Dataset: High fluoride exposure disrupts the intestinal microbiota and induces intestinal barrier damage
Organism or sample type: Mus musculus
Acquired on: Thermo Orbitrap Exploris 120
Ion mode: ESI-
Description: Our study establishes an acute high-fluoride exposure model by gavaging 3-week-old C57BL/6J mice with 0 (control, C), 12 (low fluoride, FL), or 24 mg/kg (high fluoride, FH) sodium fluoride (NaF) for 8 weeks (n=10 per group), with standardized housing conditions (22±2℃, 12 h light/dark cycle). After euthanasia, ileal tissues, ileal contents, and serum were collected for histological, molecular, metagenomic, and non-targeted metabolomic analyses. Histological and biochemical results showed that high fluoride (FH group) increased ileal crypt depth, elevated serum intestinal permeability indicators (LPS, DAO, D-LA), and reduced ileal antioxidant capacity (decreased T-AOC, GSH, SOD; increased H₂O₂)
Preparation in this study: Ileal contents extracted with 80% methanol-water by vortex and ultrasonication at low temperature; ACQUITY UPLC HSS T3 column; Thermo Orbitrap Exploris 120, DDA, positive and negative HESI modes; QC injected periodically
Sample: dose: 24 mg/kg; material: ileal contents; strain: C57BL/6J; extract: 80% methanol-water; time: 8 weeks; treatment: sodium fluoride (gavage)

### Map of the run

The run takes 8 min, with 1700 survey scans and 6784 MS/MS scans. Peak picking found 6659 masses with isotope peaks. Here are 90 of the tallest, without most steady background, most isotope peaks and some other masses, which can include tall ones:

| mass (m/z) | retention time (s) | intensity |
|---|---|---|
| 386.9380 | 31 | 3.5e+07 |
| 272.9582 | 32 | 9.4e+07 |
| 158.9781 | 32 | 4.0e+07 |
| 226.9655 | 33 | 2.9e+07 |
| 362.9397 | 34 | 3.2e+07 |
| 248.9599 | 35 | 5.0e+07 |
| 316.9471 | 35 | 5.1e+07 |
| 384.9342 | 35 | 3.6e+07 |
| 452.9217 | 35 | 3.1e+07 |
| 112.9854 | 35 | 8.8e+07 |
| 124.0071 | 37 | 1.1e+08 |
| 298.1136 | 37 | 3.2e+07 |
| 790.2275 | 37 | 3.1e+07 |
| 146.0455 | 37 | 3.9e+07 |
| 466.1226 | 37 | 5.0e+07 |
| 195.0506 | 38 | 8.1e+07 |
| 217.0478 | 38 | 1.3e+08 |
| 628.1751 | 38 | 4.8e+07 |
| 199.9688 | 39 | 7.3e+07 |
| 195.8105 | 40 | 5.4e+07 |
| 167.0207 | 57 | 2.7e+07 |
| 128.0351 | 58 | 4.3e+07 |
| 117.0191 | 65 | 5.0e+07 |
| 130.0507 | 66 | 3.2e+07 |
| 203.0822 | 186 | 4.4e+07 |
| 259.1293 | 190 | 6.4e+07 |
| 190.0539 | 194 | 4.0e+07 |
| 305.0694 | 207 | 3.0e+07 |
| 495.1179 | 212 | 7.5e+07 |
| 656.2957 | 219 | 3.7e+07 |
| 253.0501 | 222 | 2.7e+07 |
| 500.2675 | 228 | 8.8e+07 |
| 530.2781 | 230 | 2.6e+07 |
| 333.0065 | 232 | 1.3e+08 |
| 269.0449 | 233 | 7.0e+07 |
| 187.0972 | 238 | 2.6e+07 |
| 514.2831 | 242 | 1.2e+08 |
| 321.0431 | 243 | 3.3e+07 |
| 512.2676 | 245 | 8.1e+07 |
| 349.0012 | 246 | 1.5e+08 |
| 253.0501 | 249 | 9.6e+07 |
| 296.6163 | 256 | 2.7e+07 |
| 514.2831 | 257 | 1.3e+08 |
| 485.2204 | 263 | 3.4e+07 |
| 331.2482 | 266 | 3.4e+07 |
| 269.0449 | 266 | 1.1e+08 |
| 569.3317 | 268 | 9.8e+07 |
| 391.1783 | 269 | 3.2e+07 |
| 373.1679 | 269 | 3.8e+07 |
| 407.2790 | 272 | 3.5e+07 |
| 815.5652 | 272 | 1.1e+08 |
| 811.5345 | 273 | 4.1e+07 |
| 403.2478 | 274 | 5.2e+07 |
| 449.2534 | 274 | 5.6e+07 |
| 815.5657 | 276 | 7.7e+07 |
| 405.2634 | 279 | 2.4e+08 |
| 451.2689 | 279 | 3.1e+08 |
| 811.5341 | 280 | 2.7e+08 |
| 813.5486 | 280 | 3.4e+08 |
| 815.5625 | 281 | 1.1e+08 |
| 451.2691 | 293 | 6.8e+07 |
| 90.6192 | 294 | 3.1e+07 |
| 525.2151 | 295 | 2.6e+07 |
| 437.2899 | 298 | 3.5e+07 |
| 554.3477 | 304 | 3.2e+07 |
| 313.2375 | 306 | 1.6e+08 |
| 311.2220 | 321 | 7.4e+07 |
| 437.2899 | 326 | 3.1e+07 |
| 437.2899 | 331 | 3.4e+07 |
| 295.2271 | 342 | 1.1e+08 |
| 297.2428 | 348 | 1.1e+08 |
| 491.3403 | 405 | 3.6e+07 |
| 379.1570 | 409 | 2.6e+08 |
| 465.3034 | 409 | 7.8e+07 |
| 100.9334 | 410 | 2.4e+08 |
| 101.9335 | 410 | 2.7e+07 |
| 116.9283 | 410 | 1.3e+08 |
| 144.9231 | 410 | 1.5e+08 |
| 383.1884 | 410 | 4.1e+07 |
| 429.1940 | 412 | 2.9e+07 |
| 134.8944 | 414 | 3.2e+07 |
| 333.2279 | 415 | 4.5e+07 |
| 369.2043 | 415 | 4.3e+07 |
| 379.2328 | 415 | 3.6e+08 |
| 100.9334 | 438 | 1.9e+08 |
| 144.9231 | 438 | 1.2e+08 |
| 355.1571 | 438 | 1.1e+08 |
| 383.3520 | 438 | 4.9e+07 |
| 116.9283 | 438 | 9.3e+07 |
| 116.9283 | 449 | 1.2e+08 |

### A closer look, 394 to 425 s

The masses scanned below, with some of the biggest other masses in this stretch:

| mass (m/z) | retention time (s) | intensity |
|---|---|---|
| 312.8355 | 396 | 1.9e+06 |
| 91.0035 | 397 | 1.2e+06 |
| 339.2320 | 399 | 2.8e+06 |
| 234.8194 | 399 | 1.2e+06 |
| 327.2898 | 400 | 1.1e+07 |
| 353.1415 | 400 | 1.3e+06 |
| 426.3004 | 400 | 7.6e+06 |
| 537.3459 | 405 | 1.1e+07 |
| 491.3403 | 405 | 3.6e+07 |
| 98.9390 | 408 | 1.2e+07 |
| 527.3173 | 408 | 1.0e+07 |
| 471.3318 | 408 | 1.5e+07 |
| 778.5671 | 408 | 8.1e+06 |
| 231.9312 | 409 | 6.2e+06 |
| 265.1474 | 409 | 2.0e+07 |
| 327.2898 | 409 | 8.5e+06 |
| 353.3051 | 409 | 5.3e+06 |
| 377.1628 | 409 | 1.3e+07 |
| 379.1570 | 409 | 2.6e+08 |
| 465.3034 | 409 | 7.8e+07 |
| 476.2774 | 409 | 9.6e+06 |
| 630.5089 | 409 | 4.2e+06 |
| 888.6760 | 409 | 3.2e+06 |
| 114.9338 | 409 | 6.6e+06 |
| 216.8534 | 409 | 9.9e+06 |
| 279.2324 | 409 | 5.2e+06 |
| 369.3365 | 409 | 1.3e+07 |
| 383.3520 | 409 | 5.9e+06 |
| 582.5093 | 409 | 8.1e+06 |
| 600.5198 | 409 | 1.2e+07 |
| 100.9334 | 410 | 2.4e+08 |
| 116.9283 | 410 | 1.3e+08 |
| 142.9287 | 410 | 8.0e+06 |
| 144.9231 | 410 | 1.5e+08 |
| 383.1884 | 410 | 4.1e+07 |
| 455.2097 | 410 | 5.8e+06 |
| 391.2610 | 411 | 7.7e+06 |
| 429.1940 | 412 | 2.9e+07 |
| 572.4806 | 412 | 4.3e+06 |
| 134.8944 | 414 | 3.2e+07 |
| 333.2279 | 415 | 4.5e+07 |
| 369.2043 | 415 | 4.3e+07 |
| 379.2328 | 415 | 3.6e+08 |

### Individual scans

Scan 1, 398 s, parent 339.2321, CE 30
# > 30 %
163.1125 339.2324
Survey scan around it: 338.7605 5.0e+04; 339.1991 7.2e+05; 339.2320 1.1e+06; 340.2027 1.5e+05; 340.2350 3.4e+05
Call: [M-H]- of C23H32O2; a weak lead is 2,2`-Methylenebis(6-tert-butyl-p-cresol), Cc1cc(Cc2cc(C)cc(C(C)(C)C)c2O)c(O)c(C(C)(C)C)c1 or something close to it. Confidence 0.52. Class: Benzene and substituted derivatives.
Ranked candidates for C23H32O2 [M-H]-:
2,2`-Methylenebis(6-tert-butyl-p-cresol), Cc1cc(Cc2cc(C)cc(C(C)(C)C)c2O)c(O)c(C(C)(C)C)c1: 0.48
Cc1cc(O)c(C(C)(C)C)cc1Cc1cc(C(C)(C)C)c(O)cc1C: 0.05
Cc1ccc(Cc2ccc(C)c(C(C)(C)C)c2O)c(O)c1C(C)(C)C: 0.05
other: 0.42
Fragment ions:
m/z 163.1125 C11H15O-
m/z 339.2324 C23H31O2- precursor

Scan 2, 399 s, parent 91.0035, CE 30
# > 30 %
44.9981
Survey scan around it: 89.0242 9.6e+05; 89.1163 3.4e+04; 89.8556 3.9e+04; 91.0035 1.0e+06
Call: Composition C2H3O4-; not identified further. A better scan would help confirm this. Confidence 0.93.
Fragment ions:
m/z 44.9981 CHO2- (loss of CH2O2)

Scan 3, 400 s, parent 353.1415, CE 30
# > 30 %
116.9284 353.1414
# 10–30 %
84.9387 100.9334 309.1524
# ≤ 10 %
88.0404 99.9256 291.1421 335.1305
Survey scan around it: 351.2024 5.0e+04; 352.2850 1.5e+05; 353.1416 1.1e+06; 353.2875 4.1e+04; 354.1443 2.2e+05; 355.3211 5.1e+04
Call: Precursor loses H2O to 335.1305, CO2 to 309.1524. Low-mass fragments fit 88.0404 C3H6NO2-. Formula: undetermined. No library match.

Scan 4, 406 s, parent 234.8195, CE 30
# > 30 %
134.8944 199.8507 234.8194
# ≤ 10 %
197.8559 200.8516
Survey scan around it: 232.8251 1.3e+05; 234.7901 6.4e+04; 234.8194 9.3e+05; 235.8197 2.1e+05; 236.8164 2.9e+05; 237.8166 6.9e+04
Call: Likely inorganic or metal-containing ion. Confidence 0.80.

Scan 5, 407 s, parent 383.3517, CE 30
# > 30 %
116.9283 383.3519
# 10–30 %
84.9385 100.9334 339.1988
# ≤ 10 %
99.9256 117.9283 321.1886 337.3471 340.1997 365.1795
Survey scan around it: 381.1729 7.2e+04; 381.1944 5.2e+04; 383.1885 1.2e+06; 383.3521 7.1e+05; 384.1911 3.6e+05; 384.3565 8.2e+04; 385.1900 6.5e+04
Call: Best ion formula, uncertain: C24H47O3-. The spectrum may be mixed.

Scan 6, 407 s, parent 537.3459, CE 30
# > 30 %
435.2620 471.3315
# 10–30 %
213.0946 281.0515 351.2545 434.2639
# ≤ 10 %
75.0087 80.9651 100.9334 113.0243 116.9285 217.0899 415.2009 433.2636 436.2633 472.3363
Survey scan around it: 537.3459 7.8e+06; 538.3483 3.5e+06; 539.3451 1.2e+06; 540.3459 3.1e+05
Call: Low-mass fragments fit 113.0243 C5H5O3-, 75.0087 C2H3O3-. Formula: undetermined. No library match.

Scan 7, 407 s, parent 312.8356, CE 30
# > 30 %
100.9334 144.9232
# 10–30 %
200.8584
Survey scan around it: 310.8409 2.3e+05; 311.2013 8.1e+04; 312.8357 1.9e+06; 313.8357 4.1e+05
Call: Likely inorganic or metal-containing ion. Confidence 0.80.

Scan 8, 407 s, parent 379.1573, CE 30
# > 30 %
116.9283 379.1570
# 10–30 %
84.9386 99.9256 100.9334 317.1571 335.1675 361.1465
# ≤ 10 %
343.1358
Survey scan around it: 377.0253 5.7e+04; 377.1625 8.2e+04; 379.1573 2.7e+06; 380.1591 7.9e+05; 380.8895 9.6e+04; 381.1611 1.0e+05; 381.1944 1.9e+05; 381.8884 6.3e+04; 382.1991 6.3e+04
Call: Likely metal adduct ion. Confidence 0.55.

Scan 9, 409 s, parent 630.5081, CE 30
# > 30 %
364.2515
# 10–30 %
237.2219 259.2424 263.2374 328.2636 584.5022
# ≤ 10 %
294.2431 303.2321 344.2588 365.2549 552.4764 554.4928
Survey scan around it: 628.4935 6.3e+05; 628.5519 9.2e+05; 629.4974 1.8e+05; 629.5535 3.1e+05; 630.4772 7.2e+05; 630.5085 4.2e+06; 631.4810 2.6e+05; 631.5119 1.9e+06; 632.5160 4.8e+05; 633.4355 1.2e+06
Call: Composition C39H68NO5-; not identified further.

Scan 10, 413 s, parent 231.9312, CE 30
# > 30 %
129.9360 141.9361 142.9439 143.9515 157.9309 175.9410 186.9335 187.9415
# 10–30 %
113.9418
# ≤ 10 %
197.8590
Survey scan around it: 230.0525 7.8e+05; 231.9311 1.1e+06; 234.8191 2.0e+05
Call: Likely inorganic or metal-containing ion. Confidence 0.80.

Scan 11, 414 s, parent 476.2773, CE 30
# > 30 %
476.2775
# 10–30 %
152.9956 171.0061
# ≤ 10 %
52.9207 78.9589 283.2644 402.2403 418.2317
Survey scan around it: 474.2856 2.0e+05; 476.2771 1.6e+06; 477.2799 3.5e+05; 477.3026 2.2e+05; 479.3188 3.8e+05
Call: Composition C23H43NO7P-; not identified further. Confidence 0.91. Class: Glycerophospholipids.
Fragment ions:
m/z 78.9589 O3P-
m/z 152.9956 C3H6O5P-
m/z 171.0061 C3H8O6P-
m/z 283.2644 C18H35O2-
m/z 402.2403 C20H37NO5P- (loss of C3H6O2)
m/z 476.2775 C23H43NO7P- precursor

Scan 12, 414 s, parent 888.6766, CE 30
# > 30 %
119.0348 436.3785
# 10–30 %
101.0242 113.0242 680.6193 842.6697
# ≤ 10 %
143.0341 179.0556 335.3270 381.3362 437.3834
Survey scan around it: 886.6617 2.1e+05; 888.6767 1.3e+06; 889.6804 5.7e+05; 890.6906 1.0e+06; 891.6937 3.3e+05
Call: Composition C49H94NO12-; not identified further. Confidence 0.99.
Fragment ions:
m/z 101.0242 C4H5O3-
m/z 113.0242 C5H5O3-
m/z 119.0348 C4H7O4-
m/z 143.0341 C6H7O4-
m/z 179.0556 C6H11O6-
m/z 381.3362 C24H45O3-
m/z 436.3785 C27H50NO3-
m/z 680.6193 C42H82NO5-
m/z 842.6697 C48H92NO10- (loss of CH2O2)

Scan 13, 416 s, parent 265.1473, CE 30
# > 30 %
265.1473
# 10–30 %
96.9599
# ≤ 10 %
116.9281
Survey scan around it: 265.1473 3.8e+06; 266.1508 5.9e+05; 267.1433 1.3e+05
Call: [M-H]- of C12H26O4S: Dodecyl sulfate, CCCCCCCCCCCCOS(=O)(=O)O, or an isomer much like it. Confidence 0.91. Class: Organic sulfuric acids and derivatives.
Fragment ions:
m/z 96.9599 HO4S-
m/z 265.1473 C12H25O4S- precursor

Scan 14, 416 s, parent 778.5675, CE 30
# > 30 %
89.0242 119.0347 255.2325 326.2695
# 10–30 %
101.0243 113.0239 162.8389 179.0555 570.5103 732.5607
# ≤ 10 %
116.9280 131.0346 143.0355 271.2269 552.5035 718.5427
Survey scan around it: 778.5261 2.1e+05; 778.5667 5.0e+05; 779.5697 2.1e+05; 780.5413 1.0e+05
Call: Composition C41H80NO12-; not identified further. Confidence 0.98.
Fragment ions:
m/z 89.0242 C3H5O3-
m/z 101.0243 C4H5O3-
m/z 113.0239 C5H5O3-
m/z 119.0347 C4H7O4-
m/z 131.0346 C5H7O4-
m/z 143.0355 C6H7O4-
m/z 179.0555 C6H11O6-
m/z 255.2325 C16H31O2-
m/z 271.2269 C16H31O3-
m/z 326.2695 C19H36NO3-
m/z 570.5103 C34H68NO5-
m/z 732.5607 C40H78NO10- (loss of CH2O2)

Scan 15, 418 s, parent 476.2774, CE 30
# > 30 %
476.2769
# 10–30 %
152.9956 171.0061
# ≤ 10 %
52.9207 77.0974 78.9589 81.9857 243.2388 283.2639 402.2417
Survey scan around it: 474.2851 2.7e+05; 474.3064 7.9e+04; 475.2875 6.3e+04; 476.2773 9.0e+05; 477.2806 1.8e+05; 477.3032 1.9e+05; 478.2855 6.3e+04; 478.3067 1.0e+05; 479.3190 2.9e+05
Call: Composition C23H43NO7P-; not identified further. Confidence 0.99. Class: Glycerophospholipids.
Fragment ions:
m/z 78.9589 O3P-
m/z 152.9956 C3H6O5P-
m/z 171.0061 C3H8O6P-
m/z 283.2639 C18H35O2-
m/z 402.2417 C20H37NO5P- (loss of C3H6O2)
m/z 476.2769 C23H43NO7P- precursor

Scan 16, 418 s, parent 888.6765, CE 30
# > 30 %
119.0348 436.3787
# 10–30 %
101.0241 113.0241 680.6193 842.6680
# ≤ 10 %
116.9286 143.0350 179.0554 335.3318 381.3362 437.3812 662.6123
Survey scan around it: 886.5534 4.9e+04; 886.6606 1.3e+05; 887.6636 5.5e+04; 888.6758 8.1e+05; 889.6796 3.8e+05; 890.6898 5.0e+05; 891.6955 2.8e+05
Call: Composition C49H94NO12-; not identified further. Confidence 0.99.
Fragment ions:
m/z 101.0241 C4H5O3-
m/z 113.0241 C5H5O3-
m/z 119.0348 C4H7O4-
m/z 143.0350 C6H7O4-
m/z 179.0554 C6H11O6-
m/z 335.3318 C23H43O-
m/z 381.3362 C24H45O3-
m/z 436.3787 C27H50NO3-
m/z 680.6193 C42H82NO5-

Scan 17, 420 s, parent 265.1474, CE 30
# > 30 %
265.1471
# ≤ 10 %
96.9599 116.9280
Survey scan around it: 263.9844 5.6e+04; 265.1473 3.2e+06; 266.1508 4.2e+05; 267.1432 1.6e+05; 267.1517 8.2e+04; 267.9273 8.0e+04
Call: [M-H]- of C12H26O4S: Dodecyl sulfate, CCCCCCCCCCCCOS(=O)(=O)O, or an isomer much like it. Confidence 0.91. Class: Organic sulfuric acids and derivatives.
Fragment ions:
m/z 96.9599 HO4S-
m/z 265.1471 C12H25O4S- precursor

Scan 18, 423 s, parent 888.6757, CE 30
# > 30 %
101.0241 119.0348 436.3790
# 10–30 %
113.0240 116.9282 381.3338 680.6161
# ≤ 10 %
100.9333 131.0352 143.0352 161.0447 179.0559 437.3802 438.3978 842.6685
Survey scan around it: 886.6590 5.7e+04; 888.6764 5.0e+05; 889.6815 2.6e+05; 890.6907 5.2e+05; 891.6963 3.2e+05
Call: Composition C49H94NO12-; not identified further. Confidence 0.99.
Fragment ions:
m/z 101.0241 C4H5O3-
m/z 113.0240 C5H5O3-
m/z 119.0348 C4H7O4-
m/z 131.0352 C5H7O4-
m/z 143.0352 C6H7O4-
m/z 161.0447 C6H9O5-
m/z 179.0559 C6H11O6-
m/z 436.3790 C27H50NO3-
m/z 842.6685 C48H92NO10- (loss of CH2O2)

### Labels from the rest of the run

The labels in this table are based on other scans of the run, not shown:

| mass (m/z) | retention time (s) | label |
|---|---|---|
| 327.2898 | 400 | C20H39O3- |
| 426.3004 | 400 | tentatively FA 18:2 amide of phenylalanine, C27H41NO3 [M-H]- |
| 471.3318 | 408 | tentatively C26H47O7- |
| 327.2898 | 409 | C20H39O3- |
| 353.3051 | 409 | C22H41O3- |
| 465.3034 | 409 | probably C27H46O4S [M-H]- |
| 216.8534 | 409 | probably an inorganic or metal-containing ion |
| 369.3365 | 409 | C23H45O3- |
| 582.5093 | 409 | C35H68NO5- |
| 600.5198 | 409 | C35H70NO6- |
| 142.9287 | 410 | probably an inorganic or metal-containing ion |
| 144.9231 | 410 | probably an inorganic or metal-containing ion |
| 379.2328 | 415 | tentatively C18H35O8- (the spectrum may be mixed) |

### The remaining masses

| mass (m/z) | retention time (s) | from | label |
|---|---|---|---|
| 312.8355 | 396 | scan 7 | probably an inorganic or metal-containing ion |
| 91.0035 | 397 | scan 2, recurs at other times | probably C2H3O4- (perhaps background, or a peak's tail) |
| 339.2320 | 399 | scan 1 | tentatively 2,2`-Methylenebis(6-tert-butyl-p-cresol) or an isomer, C23H32O2 [M-H]-, usually a lab contaminant |
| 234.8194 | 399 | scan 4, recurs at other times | probably an inorganic or metal-containing ion (perhaps background, or a peak's tail) |
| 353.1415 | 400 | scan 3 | unknown |
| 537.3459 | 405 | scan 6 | unknown |
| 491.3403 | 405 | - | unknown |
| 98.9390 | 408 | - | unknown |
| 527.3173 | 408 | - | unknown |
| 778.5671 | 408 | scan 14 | C41H80NO12- |
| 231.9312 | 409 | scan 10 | probably an inorganic or metal-containing ion |
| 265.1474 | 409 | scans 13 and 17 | Dodecyl sulfate or an isomer, C12H26O4S [M-H]-, usually a lab contaminant |
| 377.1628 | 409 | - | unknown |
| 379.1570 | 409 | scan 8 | probably a metal adduct ion |
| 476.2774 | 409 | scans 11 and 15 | C23H43NO7P- |
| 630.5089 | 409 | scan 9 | probably C39H68NO5- |
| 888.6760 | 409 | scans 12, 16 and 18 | C49H94NO12- |
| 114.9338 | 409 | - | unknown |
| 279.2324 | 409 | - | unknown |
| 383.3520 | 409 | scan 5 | tentatively C24H47O3- (the spectrum may be mixed) |
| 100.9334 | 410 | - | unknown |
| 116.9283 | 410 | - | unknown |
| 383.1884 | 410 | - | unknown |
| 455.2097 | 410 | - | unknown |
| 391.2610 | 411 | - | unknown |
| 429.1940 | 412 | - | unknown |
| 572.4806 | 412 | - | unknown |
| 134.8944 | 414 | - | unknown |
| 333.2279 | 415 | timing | probably [M-H]- of the molecule that gives 379.2328 (tentatively C17H34O6) |
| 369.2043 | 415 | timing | probably [M+Cl]- of the molecule that gives 379.2328 (tentatively C17H34O6) |

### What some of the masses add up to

- At 415 s, 3 masses probably come from one molecule, C17H34O6: 379.2328 [M+HCOO]-, 333.2279 [M-H]- and 369.2043 [M+Cl]-.